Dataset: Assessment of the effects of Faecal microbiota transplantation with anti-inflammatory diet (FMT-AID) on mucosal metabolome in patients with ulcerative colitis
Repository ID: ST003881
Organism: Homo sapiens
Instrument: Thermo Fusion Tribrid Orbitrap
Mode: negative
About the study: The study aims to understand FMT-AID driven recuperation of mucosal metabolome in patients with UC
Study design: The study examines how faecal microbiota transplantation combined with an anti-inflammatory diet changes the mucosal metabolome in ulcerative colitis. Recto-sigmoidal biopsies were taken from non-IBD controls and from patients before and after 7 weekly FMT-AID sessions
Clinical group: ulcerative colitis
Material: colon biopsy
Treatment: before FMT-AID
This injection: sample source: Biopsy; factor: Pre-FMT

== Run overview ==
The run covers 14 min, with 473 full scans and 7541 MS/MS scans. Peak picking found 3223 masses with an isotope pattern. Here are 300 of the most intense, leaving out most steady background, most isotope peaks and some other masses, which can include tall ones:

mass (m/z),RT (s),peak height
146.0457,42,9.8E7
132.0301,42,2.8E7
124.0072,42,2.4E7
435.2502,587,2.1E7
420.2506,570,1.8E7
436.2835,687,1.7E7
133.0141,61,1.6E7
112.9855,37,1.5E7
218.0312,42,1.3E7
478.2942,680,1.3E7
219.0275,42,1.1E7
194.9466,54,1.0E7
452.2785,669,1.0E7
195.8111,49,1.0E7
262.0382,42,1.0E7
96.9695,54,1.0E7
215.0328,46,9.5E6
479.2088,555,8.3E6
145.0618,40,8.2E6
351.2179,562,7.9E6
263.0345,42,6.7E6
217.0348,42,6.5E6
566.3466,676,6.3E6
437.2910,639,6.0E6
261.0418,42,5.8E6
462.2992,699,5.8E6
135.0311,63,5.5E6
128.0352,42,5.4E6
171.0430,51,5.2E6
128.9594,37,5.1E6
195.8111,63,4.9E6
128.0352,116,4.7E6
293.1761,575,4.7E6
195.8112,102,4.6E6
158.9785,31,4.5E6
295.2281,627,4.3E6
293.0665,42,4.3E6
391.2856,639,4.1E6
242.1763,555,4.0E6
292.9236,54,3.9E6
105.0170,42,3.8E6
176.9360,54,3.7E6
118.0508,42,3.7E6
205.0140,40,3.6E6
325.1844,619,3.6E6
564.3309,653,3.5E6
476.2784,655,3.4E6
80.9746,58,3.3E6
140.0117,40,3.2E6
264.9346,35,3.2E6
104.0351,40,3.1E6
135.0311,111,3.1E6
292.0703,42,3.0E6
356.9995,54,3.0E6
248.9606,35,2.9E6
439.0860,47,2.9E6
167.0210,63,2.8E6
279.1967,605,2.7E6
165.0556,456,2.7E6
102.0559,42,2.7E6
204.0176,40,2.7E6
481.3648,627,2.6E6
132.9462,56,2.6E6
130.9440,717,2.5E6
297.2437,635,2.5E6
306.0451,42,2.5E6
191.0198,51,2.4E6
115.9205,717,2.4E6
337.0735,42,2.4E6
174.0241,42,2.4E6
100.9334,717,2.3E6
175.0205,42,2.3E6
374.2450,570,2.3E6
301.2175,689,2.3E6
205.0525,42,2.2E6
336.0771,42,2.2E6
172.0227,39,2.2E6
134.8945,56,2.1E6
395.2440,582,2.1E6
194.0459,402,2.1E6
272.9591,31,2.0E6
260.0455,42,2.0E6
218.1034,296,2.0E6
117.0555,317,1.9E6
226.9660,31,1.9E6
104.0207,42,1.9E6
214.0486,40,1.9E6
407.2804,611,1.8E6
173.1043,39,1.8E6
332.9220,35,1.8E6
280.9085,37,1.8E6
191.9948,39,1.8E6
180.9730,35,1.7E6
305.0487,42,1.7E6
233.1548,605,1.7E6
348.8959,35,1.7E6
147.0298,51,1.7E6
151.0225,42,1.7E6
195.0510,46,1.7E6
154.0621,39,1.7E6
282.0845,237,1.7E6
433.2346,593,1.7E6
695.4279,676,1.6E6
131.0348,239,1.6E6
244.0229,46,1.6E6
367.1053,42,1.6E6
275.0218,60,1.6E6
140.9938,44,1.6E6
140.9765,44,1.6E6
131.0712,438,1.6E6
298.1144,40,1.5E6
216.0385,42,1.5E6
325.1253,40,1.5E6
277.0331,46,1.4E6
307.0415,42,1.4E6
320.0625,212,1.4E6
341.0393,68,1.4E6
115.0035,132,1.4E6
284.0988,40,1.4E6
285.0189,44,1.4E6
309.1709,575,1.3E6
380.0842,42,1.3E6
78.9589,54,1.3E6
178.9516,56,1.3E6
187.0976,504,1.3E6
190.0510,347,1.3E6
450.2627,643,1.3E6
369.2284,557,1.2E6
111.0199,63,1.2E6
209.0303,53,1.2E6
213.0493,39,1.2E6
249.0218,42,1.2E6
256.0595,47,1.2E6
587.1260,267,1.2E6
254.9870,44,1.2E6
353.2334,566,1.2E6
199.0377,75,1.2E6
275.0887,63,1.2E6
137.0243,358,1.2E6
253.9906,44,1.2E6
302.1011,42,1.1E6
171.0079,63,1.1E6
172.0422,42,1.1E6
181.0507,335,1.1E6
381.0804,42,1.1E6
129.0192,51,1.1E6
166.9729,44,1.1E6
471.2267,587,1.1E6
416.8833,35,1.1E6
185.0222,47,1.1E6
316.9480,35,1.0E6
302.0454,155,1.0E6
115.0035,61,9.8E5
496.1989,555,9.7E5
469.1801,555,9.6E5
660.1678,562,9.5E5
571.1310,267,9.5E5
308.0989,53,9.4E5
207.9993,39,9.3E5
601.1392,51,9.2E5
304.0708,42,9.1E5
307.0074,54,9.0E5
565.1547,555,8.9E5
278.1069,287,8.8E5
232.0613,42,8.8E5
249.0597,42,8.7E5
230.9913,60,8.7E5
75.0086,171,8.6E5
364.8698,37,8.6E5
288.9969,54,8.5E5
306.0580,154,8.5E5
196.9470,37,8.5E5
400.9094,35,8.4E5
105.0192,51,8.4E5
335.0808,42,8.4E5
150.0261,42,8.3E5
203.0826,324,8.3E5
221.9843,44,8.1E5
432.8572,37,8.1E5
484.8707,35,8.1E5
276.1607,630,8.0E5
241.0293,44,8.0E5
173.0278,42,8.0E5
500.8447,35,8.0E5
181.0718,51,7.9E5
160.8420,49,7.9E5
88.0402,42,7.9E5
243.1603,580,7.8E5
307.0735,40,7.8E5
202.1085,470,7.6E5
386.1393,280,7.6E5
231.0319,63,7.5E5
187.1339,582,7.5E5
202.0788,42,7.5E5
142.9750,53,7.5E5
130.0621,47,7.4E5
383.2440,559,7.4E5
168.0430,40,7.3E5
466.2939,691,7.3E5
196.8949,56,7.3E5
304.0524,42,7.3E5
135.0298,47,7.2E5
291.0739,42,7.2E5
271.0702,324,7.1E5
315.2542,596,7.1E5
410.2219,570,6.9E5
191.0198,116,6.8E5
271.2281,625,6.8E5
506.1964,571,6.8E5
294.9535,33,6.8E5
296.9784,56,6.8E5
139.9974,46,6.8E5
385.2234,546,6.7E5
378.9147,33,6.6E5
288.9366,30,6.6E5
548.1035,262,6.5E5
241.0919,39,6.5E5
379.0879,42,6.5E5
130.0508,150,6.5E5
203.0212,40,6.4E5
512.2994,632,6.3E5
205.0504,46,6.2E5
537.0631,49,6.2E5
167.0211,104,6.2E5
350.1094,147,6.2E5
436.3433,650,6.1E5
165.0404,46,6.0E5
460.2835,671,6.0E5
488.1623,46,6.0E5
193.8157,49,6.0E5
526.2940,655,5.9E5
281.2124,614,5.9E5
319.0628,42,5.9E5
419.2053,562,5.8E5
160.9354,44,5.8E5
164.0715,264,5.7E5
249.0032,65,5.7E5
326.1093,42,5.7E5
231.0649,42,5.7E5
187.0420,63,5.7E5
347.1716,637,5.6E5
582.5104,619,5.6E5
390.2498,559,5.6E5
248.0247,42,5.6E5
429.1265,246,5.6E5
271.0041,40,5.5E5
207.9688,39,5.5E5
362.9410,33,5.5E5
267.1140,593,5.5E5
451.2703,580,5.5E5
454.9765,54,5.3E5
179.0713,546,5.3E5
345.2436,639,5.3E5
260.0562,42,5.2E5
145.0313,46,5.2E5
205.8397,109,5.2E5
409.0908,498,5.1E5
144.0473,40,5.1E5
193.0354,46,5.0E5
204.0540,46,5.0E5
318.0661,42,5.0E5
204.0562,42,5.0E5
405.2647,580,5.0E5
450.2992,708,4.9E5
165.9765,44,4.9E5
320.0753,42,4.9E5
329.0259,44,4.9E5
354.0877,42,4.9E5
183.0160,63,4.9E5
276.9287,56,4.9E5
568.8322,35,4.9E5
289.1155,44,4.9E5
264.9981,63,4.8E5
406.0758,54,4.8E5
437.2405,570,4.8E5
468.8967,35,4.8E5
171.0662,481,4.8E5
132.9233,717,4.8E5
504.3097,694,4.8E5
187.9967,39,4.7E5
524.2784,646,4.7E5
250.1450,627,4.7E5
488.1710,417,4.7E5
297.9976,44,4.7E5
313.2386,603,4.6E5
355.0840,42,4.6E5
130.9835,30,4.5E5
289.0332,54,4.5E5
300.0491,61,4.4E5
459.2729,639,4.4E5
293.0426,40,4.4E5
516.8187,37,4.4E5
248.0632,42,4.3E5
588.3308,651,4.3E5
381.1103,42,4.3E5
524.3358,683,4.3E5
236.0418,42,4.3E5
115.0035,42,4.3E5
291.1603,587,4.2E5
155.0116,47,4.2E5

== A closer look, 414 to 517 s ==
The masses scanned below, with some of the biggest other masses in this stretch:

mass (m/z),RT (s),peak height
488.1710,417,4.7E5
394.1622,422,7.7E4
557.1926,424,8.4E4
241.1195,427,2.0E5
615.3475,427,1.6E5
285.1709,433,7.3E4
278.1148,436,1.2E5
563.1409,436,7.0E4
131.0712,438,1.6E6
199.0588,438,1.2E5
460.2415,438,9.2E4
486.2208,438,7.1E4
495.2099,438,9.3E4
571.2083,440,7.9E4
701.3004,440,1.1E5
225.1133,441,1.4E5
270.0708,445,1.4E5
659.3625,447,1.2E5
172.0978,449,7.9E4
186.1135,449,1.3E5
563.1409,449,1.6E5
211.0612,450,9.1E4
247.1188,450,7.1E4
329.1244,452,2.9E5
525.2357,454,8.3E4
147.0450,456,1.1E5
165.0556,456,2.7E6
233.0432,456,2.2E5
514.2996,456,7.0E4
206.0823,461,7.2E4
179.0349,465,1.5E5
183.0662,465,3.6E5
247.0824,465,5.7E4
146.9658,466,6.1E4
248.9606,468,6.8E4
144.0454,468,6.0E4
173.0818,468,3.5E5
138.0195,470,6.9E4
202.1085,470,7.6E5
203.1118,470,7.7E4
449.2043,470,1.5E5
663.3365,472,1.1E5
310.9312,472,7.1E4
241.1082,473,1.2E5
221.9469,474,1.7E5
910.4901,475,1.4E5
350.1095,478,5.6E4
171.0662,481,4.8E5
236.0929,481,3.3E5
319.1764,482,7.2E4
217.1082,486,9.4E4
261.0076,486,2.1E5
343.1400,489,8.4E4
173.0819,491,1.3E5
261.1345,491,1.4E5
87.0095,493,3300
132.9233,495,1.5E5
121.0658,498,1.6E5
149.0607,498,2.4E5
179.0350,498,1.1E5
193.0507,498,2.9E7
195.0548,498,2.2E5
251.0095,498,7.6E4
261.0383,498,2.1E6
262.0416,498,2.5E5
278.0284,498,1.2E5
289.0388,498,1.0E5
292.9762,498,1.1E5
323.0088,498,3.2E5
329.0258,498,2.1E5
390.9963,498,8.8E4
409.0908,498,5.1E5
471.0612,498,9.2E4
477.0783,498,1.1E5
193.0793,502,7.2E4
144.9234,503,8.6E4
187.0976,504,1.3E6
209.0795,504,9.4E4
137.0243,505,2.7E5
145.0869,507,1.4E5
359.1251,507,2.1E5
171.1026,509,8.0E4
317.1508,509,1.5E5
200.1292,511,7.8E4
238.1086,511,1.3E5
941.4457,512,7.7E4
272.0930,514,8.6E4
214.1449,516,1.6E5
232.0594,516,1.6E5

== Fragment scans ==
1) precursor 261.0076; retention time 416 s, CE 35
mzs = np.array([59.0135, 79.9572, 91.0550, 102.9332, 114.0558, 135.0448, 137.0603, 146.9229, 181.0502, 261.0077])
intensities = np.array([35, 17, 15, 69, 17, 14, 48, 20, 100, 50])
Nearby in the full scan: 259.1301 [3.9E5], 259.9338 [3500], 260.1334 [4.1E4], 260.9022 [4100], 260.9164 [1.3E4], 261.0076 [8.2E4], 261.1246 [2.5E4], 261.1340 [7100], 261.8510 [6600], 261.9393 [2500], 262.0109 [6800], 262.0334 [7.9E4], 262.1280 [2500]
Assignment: Ion C9H9O7S-, likely [M-H]- of C9H10O7S; structure open.
Candidates for C9H10O7S [M-H]-, with the chance of each:
- 10% 3-(3-hydroxy-4-sulfooxyphenyl)propanoic acid, O=C(O)CCc1ccc(OS(=O)(=O)O)c(O)c1
- 7% Dihydro caffeic acid 3-O-sulfate, O=C(O)CCc1ccc(O)c(OS(=O)(=O)O)c1
- 83% none of these
Peaks:
- 261.0077 precursor
- 181.0502 C9H9O4-
- 137.0603 C8H9O2-
- 135.0448 C8H7O2-
- 91.0550 C7H7-
- 59.0135 C2H3O2-

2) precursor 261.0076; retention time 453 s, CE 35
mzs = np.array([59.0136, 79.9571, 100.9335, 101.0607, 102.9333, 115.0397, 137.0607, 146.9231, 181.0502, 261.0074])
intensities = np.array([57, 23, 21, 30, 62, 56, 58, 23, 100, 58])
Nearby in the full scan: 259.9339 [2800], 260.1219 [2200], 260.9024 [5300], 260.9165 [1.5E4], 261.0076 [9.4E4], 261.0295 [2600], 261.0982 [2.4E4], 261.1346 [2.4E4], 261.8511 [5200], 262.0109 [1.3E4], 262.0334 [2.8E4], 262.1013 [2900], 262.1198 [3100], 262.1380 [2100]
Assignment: Ion C9H9O7S-, likely [M-H]- of C9H10O7S; structure open.
Candidates for C9H10O7S [M-H]-, with the chance of each:
- 10% 3-(3-hydroxy-4-sulfooxyphenyl)propanoic acid, O=C(O)CCc1ccc(OS(=O)(=O)O)c(O)c1
- 7% Dihydro caffeic acid 3-O-sulfate, O=C(O)CCc1ccc(O)c(OS(=O)(=O)O)c1
- 83% none of these
Peaks:
- 261.0074 precursor
- 181.0502 C9H9O4-
- 137.0607 C8H9O2-
- 115.0397 C5H7O3-
- 59.0136 C2H3O2-

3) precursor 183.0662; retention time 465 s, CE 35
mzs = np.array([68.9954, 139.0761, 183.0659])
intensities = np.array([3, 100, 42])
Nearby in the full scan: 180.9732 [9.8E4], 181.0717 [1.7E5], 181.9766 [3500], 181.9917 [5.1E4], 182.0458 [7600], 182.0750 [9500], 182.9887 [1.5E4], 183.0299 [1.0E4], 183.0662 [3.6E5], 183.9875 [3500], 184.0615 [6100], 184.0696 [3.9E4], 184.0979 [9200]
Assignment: Ion C9H11O4-, likely [M-H]- of C9H12O4; structure open.
Candidates for C9H12O4 [M-H]-, with the chance of each:
- 21% bicyclo[2.2.1]heptane-2,3-dicarboxylic acid, O=C(O)C1C2CCC(C2)C1C(=O)O
- 3% 1-methylcyclohex-4-ene-1,2-dicarboxylic acid, CC1(C(=O)O)CC=CCC1C(=O)O
- 76% none of these
Peaks:
- 183.0659 precursor
- 139.0761 C8H11O2-

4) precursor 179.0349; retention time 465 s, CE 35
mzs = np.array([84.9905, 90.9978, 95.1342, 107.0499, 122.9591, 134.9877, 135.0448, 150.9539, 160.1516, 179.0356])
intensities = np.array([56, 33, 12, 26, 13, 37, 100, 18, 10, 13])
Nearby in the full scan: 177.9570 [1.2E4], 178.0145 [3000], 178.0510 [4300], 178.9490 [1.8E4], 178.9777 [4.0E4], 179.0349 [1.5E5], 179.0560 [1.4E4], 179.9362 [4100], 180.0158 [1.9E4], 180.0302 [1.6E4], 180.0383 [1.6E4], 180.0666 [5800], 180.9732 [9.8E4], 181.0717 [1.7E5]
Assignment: Ion C9H7O4-, likely [M-H]- of C9H8O4; structure open. Some main peaks are unassigned, so the spectrum may be mixed.

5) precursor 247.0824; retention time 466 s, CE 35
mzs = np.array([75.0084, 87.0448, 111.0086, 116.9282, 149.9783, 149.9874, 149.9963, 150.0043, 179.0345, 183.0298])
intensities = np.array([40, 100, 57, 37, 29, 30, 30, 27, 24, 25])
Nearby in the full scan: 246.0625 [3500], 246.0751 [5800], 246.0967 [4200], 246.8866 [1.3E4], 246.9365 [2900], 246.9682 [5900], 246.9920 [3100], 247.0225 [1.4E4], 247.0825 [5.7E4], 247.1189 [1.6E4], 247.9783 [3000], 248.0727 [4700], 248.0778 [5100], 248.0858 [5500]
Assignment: Ion C10H15O7-, likely [M-H]- of C10H16O7; structure open.
Candidates for C10H16O7 [M-H]-, with the chance of each:
- 6% CCOC(=O)CC(O)(CC(=O)OCC)C(=O)O
- 4% 5-ethoxy-3-ethoxycarbonyl-3-hydroxy-5-oxopentanoic acid, CCOC(=O)CC(O)(CC(=O)O)C(=O)OCC
- 90% none of these
Peaks:
- 183.0298 C8H7O5-
- 179.0345 C9H7O4-
- 111.0086 C5H3O3-
- 87.0448 C4H7O2-
- 75.0084 C2H3O3-

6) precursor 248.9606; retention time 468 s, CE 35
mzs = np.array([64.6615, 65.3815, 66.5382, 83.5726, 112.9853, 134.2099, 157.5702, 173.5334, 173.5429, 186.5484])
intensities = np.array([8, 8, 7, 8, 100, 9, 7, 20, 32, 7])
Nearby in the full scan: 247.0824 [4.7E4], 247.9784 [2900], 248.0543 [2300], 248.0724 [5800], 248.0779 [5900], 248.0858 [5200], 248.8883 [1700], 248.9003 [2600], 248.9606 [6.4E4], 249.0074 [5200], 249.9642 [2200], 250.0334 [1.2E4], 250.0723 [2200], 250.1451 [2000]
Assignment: Likely inorganic or metal-containing ion. A better scan would help confirm this.

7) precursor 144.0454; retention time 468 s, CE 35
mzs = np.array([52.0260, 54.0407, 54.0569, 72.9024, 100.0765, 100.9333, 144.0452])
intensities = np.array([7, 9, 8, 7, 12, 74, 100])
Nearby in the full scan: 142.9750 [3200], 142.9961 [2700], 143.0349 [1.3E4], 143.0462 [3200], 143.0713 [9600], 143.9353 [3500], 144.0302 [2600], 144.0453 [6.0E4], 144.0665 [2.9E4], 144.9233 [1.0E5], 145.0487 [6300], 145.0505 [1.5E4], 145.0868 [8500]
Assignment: Composition C9H6NO-; not identified further. A better scan would help confirm this.

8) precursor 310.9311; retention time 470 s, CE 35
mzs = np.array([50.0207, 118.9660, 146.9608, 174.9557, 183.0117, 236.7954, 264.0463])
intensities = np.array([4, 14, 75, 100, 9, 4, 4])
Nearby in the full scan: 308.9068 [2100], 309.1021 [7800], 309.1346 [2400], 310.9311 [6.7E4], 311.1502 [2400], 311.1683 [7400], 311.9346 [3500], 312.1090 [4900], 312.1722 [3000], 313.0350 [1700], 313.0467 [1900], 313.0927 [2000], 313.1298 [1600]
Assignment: Likely inorganic or metal-containing ion.

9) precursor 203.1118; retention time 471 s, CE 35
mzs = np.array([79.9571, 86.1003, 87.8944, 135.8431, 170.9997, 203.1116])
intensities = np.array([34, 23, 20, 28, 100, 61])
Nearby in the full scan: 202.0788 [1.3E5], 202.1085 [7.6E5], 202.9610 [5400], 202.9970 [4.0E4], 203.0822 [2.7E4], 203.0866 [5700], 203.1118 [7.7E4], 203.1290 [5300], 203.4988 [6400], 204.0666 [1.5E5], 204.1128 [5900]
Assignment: Best ion formula, uncertain: C9H16NO4-. The selected precursor is its M+1 isotope peak. The spectrum may be mixed.

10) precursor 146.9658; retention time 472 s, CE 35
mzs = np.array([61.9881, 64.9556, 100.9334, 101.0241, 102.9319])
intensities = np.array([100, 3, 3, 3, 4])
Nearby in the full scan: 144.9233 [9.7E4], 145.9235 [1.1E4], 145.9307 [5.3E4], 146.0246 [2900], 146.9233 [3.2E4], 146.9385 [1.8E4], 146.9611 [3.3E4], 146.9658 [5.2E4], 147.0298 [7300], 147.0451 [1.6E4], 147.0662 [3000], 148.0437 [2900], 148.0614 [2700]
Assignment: Likely inorganic or metal-containing ion. A better scan would help confirm this. The spectrum may be mixed.

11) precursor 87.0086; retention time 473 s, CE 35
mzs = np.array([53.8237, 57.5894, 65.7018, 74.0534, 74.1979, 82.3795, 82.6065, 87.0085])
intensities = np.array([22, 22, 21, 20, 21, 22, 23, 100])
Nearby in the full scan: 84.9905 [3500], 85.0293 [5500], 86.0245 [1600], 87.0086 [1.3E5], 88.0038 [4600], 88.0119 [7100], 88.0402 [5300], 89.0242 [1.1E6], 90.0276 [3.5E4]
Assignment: Composition C3H3O3-; not identified further. May be an in-source fragment. Some main peaks are unassigned, so the spectrum may be mixed.

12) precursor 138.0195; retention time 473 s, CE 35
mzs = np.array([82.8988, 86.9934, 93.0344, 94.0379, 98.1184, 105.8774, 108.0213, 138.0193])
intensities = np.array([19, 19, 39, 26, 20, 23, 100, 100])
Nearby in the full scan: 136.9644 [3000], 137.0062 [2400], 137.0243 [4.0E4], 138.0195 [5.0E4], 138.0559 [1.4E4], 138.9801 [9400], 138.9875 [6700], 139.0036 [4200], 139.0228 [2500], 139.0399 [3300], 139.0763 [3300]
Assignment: Tentatively 2-nitrophenol, O=[N+]([O-])c1ccccc1O (C6H5NO3, [M-H]-).

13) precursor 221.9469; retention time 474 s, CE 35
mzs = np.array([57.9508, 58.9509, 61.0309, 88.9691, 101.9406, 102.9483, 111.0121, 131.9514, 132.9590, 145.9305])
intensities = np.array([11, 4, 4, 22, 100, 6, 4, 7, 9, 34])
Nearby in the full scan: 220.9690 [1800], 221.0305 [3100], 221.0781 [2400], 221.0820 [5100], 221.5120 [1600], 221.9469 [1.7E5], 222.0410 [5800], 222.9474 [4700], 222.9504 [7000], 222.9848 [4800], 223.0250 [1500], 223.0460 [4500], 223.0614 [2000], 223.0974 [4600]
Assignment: Likely inorganic or metal-containing ion.

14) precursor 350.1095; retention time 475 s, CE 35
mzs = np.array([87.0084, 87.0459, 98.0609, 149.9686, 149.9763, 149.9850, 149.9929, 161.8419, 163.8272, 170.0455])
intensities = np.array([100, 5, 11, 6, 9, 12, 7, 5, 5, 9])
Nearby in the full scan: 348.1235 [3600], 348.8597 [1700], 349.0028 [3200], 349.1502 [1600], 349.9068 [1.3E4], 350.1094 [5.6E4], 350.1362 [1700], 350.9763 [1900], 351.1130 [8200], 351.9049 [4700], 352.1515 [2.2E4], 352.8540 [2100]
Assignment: Best ion formula, uncertain: C13H20NO10-. A better scan would help confirm this.
Candidates for C13H21NO10 [M-H]-, with the chance of each:
- 26% N-Acetyl-9-O-acetylneuraminic acid, CC(=O)NC1C(O)CC(O)(C(=O)O)OC1C(O)C(O)COC(C)=O
- 3% 7-O-Acetyl-N-acetylneuraminic acid, CC(=O)NC1C(O)CC(O)(C(=O)O)OC1C(OC(C)=O)C(O)CO
- 3% CC(=O)NC1C(OC(C)=O)CC(O)(C(=O)O)OC1C(O)C(O)CO
- 68% none of these
Peaks:
- 170.0455 C7H8NO4-
- 149.9686 C2NO7-
- 98.0609 C5H8NO-
- 87.0459 C4H7O2-
- 87.0084 C3H3O3-

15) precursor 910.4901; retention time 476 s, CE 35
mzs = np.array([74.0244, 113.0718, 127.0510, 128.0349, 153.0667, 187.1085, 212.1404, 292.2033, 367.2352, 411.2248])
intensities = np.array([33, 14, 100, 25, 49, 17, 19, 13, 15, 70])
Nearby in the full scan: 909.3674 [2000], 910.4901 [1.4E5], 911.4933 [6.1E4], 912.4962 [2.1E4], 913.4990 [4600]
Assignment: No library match. No confident formula.

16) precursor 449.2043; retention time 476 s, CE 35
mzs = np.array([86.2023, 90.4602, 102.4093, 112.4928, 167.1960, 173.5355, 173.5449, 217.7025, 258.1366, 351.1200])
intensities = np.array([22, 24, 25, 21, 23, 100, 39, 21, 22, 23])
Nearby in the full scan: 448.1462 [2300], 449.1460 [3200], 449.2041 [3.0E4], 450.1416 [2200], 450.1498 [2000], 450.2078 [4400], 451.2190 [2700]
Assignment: Composition C21H29N4O7-; not identified further. A better scan would help confirm this. Some main peaks are unassigned, so the spectrum may be mixed.

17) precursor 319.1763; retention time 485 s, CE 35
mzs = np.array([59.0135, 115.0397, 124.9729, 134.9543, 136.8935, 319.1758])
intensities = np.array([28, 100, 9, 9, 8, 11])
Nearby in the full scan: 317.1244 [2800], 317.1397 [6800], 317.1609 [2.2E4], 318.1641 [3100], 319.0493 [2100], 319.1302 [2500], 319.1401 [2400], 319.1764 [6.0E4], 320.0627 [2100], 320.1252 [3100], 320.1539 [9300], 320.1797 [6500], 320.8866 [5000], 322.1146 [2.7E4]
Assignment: Best ion formula, uncertain: C15H27O7-.
Peaks:
- 319.1758 precursor
- 115.0397 C5H7O3-
- 59.0135 C2H3O2-

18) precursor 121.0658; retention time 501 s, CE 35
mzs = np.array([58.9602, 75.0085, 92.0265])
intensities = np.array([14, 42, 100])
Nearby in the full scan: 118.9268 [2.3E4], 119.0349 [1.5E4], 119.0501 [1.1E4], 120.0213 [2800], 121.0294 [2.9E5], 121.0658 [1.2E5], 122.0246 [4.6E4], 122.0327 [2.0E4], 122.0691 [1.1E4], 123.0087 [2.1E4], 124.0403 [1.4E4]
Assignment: Composition C8H9O-; not identified further.
Peaks:
- 92.0265 C6H4O-•

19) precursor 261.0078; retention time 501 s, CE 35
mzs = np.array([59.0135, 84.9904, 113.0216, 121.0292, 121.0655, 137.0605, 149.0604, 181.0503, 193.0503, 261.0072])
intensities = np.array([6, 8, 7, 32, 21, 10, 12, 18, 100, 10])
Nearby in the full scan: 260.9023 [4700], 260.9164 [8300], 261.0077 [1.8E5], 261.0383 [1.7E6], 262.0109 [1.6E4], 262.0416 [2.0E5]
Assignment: Composition C9H9O7S-; not identified further. A better scan would help confirm this. Some main peaks are unassigned, so the spectrum may be mixed. The spectrum may be mixed.

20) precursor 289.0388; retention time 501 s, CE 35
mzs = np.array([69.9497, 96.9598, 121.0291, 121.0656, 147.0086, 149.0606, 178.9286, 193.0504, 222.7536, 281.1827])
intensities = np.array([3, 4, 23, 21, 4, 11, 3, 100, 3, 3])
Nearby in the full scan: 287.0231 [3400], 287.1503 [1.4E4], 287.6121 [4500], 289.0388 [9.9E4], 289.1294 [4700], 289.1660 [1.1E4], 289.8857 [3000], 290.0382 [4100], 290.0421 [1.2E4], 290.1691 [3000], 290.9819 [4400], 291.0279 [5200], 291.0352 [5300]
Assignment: The ion is best explained as C11H13O7S-.
Peaks:
- 193.0504 C10H9O4-
- 149.0606 C9H9O2-
- 121.0656 C8H9O-
- 121.0291 C7H5O2-

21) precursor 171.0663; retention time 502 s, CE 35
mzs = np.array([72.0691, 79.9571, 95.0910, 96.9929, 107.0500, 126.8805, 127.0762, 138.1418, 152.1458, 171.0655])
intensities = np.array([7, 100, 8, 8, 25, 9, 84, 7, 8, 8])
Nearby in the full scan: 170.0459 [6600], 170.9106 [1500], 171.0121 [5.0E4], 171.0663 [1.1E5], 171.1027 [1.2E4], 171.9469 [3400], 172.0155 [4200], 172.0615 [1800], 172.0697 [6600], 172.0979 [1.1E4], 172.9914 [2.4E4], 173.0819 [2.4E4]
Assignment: Ion C8H11O4-, likely [M-H]- of C8H12O4; structure open. A better scan would help confirm this.
Candidates for C8H12O4 [M-H]-, with the chance of each:
- 27% 1,4-Cyclohexanedicarboxylic acid, O=C(O)C1CCC(C(=O)O)CC1
- 73% none of these
Peaks:
- 171.0655 precursor
- 127.0762 C7H11O2-
- 107.0500 C7H7O-
- 96.9929 C4HO3-

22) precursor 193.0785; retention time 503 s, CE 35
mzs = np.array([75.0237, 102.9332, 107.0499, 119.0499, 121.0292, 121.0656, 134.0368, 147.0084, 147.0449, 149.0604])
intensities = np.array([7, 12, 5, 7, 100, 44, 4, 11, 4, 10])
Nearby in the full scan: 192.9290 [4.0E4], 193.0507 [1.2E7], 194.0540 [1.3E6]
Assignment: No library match. No confident formula. The spectrum may be mixed.

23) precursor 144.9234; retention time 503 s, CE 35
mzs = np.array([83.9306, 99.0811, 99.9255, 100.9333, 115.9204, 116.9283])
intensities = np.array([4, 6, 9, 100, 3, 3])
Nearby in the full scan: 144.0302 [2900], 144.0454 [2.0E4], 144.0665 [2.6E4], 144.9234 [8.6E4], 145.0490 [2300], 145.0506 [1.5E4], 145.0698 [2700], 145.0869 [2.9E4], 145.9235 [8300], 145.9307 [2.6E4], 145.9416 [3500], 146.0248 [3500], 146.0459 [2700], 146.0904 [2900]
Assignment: Likely inorganic or metal-containing ion.

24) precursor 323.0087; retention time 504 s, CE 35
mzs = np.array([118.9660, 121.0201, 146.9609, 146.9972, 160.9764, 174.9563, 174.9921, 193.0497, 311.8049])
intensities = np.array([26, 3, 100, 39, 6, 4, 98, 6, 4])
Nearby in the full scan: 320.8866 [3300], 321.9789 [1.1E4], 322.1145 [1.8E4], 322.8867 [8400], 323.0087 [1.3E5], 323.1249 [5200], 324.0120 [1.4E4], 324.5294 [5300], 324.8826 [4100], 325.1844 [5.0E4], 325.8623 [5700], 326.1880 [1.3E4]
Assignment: Likely inorganic or metal-containing ion. A better scan would help confirm this.

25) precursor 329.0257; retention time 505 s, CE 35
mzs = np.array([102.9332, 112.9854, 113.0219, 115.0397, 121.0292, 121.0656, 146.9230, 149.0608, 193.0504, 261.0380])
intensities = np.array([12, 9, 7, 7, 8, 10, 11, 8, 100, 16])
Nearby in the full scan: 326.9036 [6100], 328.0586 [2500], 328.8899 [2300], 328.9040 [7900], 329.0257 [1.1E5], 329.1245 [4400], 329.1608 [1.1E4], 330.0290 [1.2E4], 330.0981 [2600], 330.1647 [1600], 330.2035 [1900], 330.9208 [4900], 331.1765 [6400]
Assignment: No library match. Formula candidates: C11H9N2O10-, score 0.32.

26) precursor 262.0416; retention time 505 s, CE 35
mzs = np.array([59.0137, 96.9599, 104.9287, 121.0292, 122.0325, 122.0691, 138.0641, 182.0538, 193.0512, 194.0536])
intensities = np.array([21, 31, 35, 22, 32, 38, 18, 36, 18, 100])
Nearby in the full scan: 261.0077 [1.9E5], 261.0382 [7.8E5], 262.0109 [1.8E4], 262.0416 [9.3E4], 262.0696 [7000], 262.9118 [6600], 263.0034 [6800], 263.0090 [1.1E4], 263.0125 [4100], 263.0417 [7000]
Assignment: Likely inorganic or metal-containing ion. A better scan would help confirm this.

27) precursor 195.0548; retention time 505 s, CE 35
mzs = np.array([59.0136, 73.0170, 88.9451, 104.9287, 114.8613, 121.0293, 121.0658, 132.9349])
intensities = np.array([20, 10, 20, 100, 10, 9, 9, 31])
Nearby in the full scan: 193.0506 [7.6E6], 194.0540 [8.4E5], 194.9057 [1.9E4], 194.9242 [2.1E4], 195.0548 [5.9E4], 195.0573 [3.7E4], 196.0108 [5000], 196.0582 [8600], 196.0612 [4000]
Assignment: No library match. No confident formula. The spectrum may be mixed.

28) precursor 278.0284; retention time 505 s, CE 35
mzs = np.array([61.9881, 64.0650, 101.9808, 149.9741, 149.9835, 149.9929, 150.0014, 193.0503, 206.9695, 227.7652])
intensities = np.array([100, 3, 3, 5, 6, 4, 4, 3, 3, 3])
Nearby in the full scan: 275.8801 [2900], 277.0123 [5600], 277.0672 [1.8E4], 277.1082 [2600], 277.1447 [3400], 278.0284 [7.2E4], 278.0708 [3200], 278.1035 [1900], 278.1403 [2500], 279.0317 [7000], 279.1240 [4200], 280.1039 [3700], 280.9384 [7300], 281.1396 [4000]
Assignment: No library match. Formula candidates: C5H13NO10P-, score 0.56.

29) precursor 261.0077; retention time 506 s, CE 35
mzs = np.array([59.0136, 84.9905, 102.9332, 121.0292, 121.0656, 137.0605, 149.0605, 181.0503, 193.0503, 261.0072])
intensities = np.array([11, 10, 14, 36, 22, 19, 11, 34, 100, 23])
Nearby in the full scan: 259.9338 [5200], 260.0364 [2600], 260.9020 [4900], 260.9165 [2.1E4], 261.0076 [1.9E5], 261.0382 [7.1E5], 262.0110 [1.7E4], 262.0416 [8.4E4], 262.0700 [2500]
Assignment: Composition C9H9O7S-; not identified further. A better scan would help confirm this. The spectrum may be mixed.

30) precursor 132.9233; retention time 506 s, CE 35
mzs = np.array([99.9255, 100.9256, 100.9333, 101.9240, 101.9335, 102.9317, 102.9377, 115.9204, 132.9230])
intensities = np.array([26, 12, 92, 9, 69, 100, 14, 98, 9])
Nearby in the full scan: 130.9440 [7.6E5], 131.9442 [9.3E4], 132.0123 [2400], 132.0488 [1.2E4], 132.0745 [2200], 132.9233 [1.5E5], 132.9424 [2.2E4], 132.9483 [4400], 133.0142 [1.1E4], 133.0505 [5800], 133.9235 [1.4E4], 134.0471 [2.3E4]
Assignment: Likely inorganic or metal-containing ion.

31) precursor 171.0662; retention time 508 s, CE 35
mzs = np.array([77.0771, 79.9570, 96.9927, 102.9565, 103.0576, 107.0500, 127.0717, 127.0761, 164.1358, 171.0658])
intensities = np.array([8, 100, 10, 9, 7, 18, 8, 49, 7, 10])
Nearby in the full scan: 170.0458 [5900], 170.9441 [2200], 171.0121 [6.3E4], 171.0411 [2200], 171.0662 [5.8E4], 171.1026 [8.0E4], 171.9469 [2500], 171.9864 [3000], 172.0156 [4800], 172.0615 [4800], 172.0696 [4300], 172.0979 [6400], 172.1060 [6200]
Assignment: Ion C8H11O4-, likely [M-H]- of C8H12O4; structure open. The spectrum may be mixed.

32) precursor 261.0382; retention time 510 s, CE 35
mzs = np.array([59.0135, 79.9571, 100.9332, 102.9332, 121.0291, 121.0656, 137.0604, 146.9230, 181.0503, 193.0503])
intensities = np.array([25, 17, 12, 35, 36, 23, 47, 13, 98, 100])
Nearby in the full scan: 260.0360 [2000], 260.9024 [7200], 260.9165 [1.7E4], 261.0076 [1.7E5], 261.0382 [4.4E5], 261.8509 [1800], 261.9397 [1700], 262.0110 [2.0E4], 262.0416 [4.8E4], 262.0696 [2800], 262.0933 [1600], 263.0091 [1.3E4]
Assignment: Likely inorganic or metal-containing ion. A better scan would help confirm this.

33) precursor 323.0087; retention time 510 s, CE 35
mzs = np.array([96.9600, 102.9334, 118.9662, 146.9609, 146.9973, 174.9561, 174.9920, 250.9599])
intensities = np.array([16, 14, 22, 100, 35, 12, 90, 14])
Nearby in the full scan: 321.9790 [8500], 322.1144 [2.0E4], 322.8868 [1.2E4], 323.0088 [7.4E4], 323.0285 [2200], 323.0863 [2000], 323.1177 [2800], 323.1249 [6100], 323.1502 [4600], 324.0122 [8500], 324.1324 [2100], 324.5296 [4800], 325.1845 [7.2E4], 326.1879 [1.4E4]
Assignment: Likely inorganic or metal-containing ion. A better scan would help confirm this.

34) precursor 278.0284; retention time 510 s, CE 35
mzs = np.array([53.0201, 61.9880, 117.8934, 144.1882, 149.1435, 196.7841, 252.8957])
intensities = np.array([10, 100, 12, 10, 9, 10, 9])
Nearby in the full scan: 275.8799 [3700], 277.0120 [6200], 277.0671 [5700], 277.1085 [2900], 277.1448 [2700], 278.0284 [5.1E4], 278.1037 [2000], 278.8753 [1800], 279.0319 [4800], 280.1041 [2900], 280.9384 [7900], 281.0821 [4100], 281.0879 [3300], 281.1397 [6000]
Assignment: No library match. Formula candidates: C5H13NO10P-, score 0.33.

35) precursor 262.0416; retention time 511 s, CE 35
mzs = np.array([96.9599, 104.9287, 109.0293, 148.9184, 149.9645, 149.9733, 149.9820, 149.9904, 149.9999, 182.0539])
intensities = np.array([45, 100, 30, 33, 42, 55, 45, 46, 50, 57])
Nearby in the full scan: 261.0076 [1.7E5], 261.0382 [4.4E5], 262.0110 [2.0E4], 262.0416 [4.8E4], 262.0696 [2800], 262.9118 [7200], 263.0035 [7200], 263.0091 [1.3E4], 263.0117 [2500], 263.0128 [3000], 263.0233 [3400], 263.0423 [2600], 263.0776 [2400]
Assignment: Likely inorganic or metal-containing ion.

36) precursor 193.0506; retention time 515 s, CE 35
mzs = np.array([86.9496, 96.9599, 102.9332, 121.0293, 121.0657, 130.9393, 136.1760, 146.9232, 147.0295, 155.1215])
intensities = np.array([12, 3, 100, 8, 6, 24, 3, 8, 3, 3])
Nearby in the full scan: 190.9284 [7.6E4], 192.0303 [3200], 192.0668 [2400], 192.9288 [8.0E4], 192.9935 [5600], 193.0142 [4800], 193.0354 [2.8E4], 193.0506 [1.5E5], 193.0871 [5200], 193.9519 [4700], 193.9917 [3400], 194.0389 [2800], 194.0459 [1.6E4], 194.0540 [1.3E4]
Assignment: Best ion formula, uncertain: C10H9O4-. Some main peaks are unassigned, so the spectrum may be mixed.

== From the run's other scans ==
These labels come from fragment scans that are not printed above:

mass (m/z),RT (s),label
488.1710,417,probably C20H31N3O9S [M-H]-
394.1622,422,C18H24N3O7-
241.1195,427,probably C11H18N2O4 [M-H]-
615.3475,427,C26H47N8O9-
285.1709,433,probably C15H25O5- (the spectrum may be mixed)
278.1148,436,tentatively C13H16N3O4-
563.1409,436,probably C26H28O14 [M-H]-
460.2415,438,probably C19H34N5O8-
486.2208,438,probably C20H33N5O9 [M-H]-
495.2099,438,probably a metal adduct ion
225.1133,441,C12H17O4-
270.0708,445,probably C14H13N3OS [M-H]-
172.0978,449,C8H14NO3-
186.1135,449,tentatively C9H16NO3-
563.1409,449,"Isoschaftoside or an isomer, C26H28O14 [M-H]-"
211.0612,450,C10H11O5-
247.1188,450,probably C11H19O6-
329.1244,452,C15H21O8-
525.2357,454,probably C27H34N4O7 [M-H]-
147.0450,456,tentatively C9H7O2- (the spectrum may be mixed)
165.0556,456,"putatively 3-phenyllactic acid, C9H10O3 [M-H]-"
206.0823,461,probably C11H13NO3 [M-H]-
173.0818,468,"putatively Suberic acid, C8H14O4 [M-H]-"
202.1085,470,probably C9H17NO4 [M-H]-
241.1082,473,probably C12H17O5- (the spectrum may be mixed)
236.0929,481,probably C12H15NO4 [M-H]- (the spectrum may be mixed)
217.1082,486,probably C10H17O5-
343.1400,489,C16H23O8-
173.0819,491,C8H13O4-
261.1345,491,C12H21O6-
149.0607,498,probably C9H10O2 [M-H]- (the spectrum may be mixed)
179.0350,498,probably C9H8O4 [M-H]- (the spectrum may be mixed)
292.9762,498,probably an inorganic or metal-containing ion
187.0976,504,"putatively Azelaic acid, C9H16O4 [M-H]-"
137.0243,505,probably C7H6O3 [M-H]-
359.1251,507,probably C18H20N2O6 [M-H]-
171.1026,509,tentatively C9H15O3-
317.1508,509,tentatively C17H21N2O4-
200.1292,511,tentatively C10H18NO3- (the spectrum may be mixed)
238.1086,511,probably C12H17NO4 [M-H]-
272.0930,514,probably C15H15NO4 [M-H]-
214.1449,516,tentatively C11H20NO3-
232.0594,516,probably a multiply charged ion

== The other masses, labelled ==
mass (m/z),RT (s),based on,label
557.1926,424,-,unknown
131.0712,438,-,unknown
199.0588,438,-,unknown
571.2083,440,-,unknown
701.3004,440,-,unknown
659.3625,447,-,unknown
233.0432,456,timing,probably [M-H+HCOONa]- of the molecule that gives 165.0556 (putatively 3-phenyllactic acid)
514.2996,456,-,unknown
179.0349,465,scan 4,probably C9H8O4 [M-H]- (the spectrum may be mixed)
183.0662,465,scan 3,probably C9H12O4 [M-H]-
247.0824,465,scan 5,probably C10H16O7 [M-H]-
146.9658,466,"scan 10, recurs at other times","probably an inorganic or metal-containing ion (perhaps background, or a peak's tail)"
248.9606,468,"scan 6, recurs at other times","probably an inorganic or metal-containing ion (perhaps background, or a peak's tail)"
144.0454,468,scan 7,probably C9H6NO-
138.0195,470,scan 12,"tentatively 2-nitrophenol, C6H5NO3 [M-H]-"
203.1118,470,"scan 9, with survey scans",probably an isotope peak of 202.1085
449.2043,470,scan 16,probably C21H29N4O7- (the spectrum may be mixed)
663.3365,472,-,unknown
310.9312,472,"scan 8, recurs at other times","probably an inorganic or metal-containing ion (perhaps background, or a peak's tail)"
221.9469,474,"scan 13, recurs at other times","probably an inorganic or metal-containing ion (perhaps background, or a peak's tail)"
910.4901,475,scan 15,unknown
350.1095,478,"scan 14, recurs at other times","tentatively C13H20NO10- (perhaps background, or a peak's tail)"
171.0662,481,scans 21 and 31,probably C8H12O4 [M-H]-
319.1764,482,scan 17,tentatively C15H27O7-
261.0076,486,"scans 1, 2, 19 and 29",probably C9H10O7S [M-H]-
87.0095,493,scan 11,probably C3H3O3- (the spectrum may be mixed)
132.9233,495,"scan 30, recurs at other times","probably an inorganic or metal-containing ion (perhaps background, or a peak's tail)"
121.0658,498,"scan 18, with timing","C8H9O-, probably an in-source fragment of the molecule that gives 289.0388 (C11H13O7S-)"
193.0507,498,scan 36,"tentatively C10H9O4- (the spectrum may be mixed), which with 409.0908 fits [M-H]- of C10H10O4"
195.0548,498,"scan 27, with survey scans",probably an isotope peak of 193.0507
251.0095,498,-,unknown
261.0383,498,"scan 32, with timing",probably [M-H+CH3COONa]- of the molecule that gives 179.0350 (C9H8O4)
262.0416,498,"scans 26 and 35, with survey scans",probably an isotope peak of 261.0383
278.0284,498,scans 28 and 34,unknown
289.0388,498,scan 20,C11H13O7S-
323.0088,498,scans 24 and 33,probably an inorganic or metal-containing ion
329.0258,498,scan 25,unknown
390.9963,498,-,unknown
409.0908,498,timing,probably [2M+Na-2H]- of the molecule that gives 193.0507 (tentatively C10H10O4)
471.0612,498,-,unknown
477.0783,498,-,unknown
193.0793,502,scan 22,unknown
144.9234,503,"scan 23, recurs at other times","probably an inorganic or metal-containing ion (perhaps background, or a peak's tail)"
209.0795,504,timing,probably [M+Na-2H]- of the molecule that gives 187.0976 (putatively Azelaic acid)
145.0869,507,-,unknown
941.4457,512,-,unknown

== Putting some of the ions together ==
- At 456 s, 2 masses probably come from one molecule, putatively 3-phenyllactic acid (C9H10O3): 165.0556 [M-H]- and 233.0432 [M-H+HCOONa]-.
- At 498 s, 2 masses probably come from one molecule, C9H8O4: 179.0350 [M-H]- and 261.0383 [M-H+CH3COONa]-.
- At 498 s, 2 masses probably come from one molecule, C10H10O4: 193.0507 [M-H]- and 409.0908 [2M+Na-2H]-.
- At 504 s, 2 masses probably come from one molecule, putatively Azelaic acid (C9H16O4): 187.0976 [M-H]- and 209.0795 [M+Na-2H]-.